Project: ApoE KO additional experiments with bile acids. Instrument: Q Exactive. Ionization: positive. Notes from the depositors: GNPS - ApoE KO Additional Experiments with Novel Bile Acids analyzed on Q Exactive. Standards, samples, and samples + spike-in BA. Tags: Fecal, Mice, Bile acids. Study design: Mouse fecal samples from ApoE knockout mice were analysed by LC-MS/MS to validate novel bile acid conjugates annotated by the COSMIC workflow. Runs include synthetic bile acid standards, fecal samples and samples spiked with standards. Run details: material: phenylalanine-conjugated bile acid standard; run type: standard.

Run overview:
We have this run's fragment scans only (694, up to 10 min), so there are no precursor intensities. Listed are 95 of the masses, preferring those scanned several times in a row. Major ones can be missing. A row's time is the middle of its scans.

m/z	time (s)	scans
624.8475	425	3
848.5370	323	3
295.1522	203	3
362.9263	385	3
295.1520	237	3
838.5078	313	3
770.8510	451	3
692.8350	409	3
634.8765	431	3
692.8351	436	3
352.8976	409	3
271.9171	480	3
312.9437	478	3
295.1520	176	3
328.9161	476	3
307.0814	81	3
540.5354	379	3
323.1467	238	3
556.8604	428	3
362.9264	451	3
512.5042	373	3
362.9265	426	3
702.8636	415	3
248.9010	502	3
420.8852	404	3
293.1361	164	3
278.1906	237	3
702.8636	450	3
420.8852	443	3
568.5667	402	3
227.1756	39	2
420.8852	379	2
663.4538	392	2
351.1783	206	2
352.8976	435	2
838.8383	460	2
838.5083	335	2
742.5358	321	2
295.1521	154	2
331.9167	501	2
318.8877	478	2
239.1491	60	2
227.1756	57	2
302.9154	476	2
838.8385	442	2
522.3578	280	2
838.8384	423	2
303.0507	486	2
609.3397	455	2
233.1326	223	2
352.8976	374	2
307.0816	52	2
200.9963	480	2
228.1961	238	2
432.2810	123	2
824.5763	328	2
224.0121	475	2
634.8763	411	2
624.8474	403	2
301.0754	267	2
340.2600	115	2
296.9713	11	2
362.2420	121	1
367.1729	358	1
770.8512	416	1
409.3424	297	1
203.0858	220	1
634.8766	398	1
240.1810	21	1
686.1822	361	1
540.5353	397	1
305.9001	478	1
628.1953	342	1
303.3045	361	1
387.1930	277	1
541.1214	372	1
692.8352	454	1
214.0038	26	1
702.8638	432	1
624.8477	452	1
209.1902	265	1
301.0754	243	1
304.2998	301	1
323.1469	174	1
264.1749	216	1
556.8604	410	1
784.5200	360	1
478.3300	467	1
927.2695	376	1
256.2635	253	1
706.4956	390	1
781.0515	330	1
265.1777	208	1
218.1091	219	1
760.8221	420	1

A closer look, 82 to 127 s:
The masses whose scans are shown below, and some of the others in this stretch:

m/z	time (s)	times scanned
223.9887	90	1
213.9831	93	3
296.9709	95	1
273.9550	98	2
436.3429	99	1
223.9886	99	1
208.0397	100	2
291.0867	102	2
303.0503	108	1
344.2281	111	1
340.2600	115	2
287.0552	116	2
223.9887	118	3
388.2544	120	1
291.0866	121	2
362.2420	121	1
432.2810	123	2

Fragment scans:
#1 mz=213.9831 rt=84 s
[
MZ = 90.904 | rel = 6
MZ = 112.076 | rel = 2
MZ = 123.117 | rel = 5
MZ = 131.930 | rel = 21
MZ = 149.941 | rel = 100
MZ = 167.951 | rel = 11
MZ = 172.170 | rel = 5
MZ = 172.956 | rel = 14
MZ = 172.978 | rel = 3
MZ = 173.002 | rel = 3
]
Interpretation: Likely inorganic or metal-containing ion. Estimated probability 0.80.

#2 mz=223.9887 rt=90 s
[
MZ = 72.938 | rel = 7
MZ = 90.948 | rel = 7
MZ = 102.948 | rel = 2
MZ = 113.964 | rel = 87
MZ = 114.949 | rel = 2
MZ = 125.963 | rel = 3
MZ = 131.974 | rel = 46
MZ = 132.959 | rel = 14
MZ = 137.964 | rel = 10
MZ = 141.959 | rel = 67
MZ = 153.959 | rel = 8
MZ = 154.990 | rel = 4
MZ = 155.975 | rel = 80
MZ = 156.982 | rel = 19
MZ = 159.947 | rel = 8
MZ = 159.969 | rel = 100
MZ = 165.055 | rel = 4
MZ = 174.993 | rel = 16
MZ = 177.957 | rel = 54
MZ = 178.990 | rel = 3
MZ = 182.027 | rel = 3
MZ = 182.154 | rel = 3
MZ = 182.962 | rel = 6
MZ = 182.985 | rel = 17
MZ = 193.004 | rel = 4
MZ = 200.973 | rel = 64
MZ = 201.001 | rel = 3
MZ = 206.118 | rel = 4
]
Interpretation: Likely inorganic or metal-containing ion. Estimated probability 0.80.

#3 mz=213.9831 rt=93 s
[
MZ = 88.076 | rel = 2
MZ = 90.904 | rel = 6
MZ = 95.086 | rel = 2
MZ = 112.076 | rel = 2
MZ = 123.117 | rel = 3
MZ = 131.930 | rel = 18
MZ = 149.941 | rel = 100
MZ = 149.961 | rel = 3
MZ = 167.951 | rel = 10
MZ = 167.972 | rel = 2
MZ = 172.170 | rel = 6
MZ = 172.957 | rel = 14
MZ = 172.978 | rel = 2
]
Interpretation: Likely inorganic or metal-containing ion. Estimated probability 0.80.

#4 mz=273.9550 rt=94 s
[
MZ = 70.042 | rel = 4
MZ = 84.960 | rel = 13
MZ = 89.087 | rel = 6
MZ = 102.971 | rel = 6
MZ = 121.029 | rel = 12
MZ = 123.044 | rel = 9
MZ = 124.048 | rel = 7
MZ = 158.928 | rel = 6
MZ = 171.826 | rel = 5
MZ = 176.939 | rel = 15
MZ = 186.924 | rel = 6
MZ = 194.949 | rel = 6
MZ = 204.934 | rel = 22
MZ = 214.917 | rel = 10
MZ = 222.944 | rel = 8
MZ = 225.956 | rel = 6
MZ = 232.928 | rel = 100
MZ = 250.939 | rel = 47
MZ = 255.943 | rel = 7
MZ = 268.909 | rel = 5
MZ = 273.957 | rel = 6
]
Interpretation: Likely inorganic or metal-containing ion. Estimated probability 0.80.

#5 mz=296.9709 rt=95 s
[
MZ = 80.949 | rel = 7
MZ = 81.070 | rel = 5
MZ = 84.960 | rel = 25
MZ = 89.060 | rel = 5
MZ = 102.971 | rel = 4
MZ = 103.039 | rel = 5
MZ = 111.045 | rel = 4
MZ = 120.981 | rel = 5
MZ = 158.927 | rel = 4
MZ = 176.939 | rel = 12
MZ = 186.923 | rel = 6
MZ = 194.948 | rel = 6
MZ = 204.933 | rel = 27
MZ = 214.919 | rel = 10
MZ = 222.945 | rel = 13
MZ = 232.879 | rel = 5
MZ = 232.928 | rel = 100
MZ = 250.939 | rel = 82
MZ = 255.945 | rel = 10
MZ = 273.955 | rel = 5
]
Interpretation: Likely inorganic or metal-containing ion. Estimated probability 0.80.

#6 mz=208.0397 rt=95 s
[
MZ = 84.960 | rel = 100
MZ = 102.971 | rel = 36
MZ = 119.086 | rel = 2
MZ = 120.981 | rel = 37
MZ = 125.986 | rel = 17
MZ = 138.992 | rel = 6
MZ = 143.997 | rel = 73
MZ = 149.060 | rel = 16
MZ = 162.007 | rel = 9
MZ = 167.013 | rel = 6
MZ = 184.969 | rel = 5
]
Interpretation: Likely calcium adduct ion: CaC7H10N3O2+. Estimated probability 0.80.

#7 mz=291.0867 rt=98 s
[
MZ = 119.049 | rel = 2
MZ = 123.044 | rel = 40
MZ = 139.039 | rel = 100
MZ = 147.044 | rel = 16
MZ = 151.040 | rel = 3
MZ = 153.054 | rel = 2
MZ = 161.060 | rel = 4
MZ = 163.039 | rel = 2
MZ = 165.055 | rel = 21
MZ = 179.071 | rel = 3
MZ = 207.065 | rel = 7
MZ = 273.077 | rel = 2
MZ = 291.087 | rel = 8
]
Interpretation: [M+H]+, C15H14O6, O1c2cc(O)cc(O)c2CC(O)C1c1ccc(O)c(O)c1, epicatechin [level 2] Alternative with the same formula: 3`,4,4`,5,7-Pentahydroxyflavan (Oc1cc(O)c2c(c1)OC(c1ccc(O)c(O)c1)CC2O).
Fragment ions: m/z 119.049 C8H7O+ (loss of C7H8O5); m/z 123.044 C7H7O2+ (loss of C8H8O4); m/z 139.039 C7H7O3+ (loss of C8H8O3); m/z 147.044 C9H7O2+ (loss of C6H8O4); m/z 151.040 C8H7O3+ (loss of C7H8O3); m/z 153.054 C8H9O3+ (loss of C7H6O3); m/z 161.060 C10H9O2+ (loss of C5H6O4); m/z 163.039 C9H7O3+ (loss of C6H8O3); m/z 165.055 C9H9O3+ (loss of C6H6O3); m/z 179.071 C10H11O3+ (loss of C5H4O3); m/z 207.065 C11H11O4+ (loss of C4H4O2); m/z 273.077 C15H13O5+ (loss of H2O); m/z 291.087 C15H15O6+ precursor

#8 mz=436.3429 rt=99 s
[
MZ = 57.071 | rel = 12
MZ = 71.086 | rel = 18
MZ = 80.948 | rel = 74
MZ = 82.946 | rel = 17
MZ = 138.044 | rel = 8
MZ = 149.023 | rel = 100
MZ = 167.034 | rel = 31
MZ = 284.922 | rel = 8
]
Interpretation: C26H46NO4+; most likely C26H42O4 as [M+NH4]+. No structure assigned. Estimated probability 0.87.
Candidates for C26H42O4 [M+NH4]+, with the chance of each: Dinonyl phthalate, CCCCCCCCCOC(=O)c1ccccc1C(=O)OCCCCCCCCC: 11%; Octyl decyl phthalate, CCCCCCCCCCOC(=O)c1ccccc1C(=O)OCCCCCCCC: 5%; 1-O-heptyl 2-O-undecyl benzene-1,2-dicarboxylate, CCCCCCCCCCCOC(=O)c1ccccc1C(=O)OCCCCCCC: 4%; bis(2-ethylheptyl) benzene-1,2-dicarboxylate, CCCCCC(CC)COC(=O)c1ccccc1C(=O)OCC(CC)CCCCC: 3%; something else: 77%
Fragment ions: m/z 57.071 C4H9+; m/z 71.086 C5H11+; m/z 149.023 C8H5O3+; m/z 167.034 C8H7O4+

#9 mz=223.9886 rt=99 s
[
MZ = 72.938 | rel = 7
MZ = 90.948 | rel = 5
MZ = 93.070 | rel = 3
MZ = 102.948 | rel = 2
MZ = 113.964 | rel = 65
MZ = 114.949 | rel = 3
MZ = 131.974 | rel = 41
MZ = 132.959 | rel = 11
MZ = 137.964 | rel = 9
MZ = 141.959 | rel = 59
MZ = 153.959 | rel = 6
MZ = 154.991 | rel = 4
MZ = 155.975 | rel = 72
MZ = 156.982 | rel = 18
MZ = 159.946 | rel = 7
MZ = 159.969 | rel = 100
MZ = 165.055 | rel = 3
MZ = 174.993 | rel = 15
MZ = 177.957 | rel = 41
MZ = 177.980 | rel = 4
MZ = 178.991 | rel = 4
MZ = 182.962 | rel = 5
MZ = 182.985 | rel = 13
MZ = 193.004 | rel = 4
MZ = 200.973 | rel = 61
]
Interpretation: Likely inorganic or metal-containing ion. Estimated probability 0.80.

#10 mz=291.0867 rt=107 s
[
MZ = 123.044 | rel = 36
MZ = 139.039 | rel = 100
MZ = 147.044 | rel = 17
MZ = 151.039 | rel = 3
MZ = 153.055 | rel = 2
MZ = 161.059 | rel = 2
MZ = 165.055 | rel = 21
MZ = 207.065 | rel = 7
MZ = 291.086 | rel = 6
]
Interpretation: [M+H]+, C15H14O6, Oc1cc(O)c2c(c1)OC(c1ccc(O)c(O)c1)C(O)C2, epicatechin [level 2] Ambiguous: 3`,4,4`,5,7-Pentahydroxyflavan (Oc1cc(O)c2c(c1)OC(c1ccc(O)c(O)c1)CC2O) fits too.
Fragment ions: m/z 123.044 C7H7O2+ (loss of C8H8O4); m/z 139.039 C7H7O3+ (loss of C8H8O3); m/z 147.044 C9H7O2+ (loss of C6H8O4); m/z 151.039 C8H7O3+ (loss of C7H8O3); m/z 153.055 C8H9O3+ (loss of C7H6O3); m/z 161.059 C10H9O2+ (loss of C5H6O4); m/z 165.055 C9H9O3+ (loss of C6H6O3); m/z 207.065 C11H11O4+ (loss of C4H4O2); m/z 291.086 C15H15O6+ precursor

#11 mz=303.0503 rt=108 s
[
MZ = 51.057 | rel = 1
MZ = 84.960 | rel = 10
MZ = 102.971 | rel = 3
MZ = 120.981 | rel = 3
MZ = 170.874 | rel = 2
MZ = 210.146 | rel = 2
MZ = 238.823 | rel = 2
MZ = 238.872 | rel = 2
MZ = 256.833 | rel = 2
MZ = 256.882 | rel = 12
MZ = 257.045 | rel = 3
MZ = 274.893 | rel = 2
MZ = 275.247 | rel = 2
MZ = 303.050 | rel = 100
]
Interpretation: Likely inorganic or metal-containing ion. Estimated probability 0.80.

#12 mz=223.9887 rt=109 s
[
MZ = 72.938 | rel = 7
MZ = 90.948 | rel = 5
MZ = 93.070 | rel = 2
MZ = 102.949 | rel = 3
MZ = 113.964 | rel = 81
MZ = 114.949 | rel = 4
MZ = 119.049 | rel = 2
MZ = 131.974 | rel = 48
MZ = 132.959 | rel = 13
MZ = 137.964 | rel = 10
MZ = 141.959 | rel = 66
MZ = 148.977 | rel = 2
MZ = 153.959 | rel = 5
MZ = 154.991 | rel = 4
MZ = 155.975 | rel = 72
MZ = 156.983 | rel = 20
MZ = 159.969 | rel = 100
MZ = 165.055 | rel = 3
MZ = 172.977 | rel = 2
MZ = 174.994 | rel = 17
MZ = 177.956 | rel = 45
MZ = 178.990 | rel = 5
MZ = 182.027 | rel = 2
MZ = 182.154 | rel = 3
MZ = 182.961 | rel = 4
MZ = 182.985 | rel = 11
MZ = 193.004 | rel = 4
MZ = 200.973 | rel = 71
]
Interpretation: Likely inorganic or metal-containing ion. Estimated probability 0.80.

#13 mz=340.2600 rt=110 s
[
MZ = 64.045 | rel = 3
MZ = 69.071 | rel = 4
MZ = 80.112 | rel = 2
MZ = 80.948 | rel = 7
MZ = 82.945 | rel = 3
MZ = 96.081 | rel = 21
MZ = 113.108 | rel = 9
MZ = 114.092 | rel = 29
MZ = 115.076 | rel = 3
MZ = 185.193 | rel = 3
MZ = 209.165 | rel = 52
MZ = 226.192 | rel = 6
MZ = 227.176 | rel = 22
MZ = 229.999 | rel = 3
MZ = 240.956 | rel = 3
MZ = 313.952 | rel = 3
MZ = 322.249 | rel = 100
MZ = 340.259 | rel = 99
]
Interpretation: [M+H]+ of C18H33N3O3, probably O=C1CCCCCNC(=O)CCCCCNC(=O)CCCCCN1. Estimated probability 0.74.
Candidates for C18H33N3O3 [M+H]+, with the chance of each: O=C1CCCCCNC(=O)CCCCCNC(=O)CCCCCN1: 74%; something else: 26%
Fragment ions: m/z 69.071 C5H9+; m/z 96.081 C6H10N+; m/z 113.108 C6H13N2+; m/z 114.092 C6H12NO+; m/z 209.165 C12H21N2O+ (loss of C6H13NO2); m/z 226.192 C12H24N3O+ (loss of C6H10O2); m/z 227.176 C12H23N2O2+ (loss of C6H11NO); m/z 322.249 C18H32N3O2+ (loss of H2O); m/z 340.259 C18H34N3O3+ precursor

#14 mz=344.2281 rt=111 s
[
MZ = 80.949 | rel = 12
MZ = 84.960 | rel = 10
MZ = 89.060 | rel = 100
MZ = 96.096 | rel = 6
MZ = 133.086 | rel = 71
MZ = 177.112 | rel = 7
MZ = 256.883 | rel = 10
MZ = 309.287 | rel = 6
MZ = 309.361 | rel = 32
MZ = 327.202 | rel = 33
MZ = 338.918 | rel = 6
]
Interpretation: C14H30O8, seen as [M+NH4]+; assigned to heptaethylene glycol, OCCOCCOCCOCCOCCOCCOCCO. Estimated probability 0.92. Class: Organooxygen compounds.
Candidates for C14H30O8 [M+NH4]+, with the chance of each: heptaethylene glycol, OCCOCCOCCOCCOCCOCCOCCO: 92%; something else: 8%
Fragment ions: m/z 89.060 C4H9O2+ (*CCOCCO); m/z 133.086 C6H13O3+ (*CCOCCOCCO); m/z 177.112 C8H17O4+ (*CCOCCOCCOCCO); m/z 327.202 C14H31O8+ (loss of NH3)

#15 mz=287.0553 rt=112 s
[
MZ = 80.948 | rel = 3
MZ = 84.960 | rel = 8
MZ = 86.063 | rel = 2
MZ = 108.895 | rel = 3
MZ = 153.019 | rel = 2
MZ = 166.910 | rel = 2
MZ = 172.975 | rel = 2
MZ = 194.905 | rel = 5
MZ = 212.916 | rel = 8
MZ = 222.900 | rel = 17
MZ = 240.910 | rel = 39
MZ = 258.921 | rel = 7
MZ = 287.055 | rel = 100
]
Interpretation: Likely inorganic or metal-containing ion. Estimated probability 0.80.

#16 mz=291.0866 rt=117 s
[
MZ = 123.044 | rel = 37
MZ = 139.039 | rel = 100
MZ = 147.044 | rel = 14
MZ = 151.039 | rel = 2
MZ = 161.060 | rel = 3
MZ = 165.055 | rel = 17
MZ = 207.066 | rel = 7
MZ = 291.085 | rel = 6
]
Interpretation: Level 2: epicatechin | C15H14O6 | [M+H]+ | Oc1cc(O)c2c(c1)OC(c1ccc(O)c(O)c1)C(O)C2 Ambiguous: 3`,4,4`,5,7-Pentahydroxyflavan (Oc1cc(O)c2c(c1)OC(c1ccc(O)c(O)c1)CC2O) fits too.
Fragment ions: m/z 123.044 C7H7O2+ (loss of C8H8O4); m/z 139.039 C7H7O3+ (loss of C8H8O3); m/z 147.044 C9H7O2+ (loss of C6H8O4); m/z 151.039 C8H7O3+ (loss of C7H8O3); m/z 161.060 C10H9O2+ (loss of C5H6O4); m/z 165.055 C9H9O3+ (loss of C6H6O3); m/z 207.066 C11H11O4+ (loss of C4H4O2); m/z 291.085 C15H15O6+ precursor

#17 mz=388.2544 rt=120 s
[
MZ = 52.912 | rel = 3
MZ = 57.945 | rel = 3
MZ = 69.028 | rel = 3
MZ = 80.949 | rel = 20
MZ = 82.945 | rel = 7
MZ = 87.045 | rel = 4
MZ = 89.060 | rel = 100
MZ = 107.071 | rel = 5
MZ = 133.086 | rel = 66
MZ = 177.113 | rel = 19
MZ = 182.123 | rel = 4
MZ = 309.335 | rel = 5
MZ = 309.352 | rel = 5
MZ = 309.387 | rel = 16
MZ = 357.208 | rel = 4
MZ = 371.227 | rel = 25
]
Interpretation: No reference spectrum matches. No confident formula. Low-mass fragments fit 133.086 C6H13O3+, 107.071 C4H11O3+, 89.060 C4H9O2+. Possible markers: 133.086 (polyethylene glycol unit), 89.060 (polyethylene glycol unit).

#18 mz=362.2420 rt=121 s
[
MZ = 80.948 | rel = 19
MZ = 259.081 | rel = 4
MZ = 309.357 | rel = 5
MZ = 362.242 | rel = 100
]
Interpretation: Ion formula C18H33N3NaO3+; adduct and structure open. Another ion of the same compound would help confirm this.

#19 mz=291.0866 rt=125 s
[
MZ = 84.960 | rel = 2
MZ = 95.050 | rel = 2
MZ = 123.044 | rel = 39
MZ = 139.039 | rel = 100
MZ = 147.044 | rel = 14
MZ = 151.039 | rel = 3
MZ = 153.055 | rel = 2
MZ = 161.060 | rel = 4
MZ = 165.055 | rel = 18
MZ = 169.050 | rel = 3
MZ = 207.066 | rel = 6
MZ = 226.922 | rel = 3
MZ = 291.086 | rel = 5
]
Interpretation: epicatechin, C15H14O6, [M+H]+, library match (level 2). SMILES c1c(O)cc(O)c2c1OC(c1ccc(O)c(O)c1)C(O)C2 The spectrum does not separate it from 3`,4,4`,5,7-Pentahydroxyflavan (Oc1cc(O)c2c(c1)OC(c1ccc(O)c(O)c1)CC2O).
Fragment ions: m/z 95.050 C6H7O+ (loss of C9H8O5); m/z 123.044 C7H7O2+ (loss of C8H8O4); m/z 139.039 C7H7O3+ (loss of C8H8O3); m/z 147.044 C9H7O2+ (loss of C6H8O4); m/z 151.039 C8H7O3+ (loss of C7H8O3); m/z 153.055 C8H9O3+ (loss of C7H6O3); m/z 161.060 C10H9O2+ (loss of C5H6O4); m/z 165.055 C9H9O3+ (loss of C6H6O3); m/z 169.050 C8H9O4+ (loss of C7H6O2); m/z 207.066 C11H11O4+ (loss of C4H4O2); m/z 291.086 C15H15O6+ precursor

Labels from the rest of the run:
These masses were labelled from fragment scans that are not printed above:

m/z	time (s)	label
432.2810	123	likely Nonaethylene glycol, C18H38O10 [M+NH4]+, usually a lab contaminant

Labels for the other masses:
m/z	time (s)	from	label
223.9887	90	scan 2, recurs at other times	probably an inorganic or metal-containing ion (perhaps background, or a peak's tail)
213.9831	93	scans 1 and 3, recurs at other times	probably an inorganic or metal-containing ion (perhaps background, or a peak's tail)
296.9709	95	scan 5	probably an inorganic or metal-containing ion
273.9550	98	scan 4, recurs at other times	probably an inorganic or metal-containing ion (perhaps background, or a peak's tail)
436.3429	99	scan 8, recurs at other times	probably C26H42O4 [M+NH4]+ (perhaps background, or a peak's tail)
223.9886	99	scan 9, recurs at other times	probably an inorganic or metal-containing ion (perhaps background, or a peak's tail)
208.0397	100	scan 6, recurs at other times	probably a calcium adduct ion (perhaps background, or a peak's tail)
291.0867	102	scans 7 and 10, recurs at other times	putatively epicatechin or an isomer, C15H14O6 [M+H]+ (perhaps background, or a peak's tail)
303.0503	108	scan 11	probably an inorganic or metal-containing ion
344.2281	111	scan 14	heptaethylene glycol, C14H30O8 [M+NH4]+, usually a lab contaminant
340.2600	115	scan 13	likely O=C1CCCCCNC(=O)CCCCCNC(=O)CCCCCN1, C18H33N3O3 [M+H]+, usually a lab contaminant
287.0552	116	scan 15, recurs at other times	probably an inorganic or metal-containing ion (perhaps background, or a peak's tail)
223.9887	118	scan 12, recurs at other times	probably an inorganic or metal-containing ion (perhaps background, or a peak's tail)
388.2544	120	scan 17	not assigned
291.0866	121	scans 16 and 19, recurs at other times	putatively epicatechin or an isomer, C15H14O6 [M+H]+ (perhaps background, or a peak's tail)
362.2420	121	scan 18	probably C18H33N3NaO3+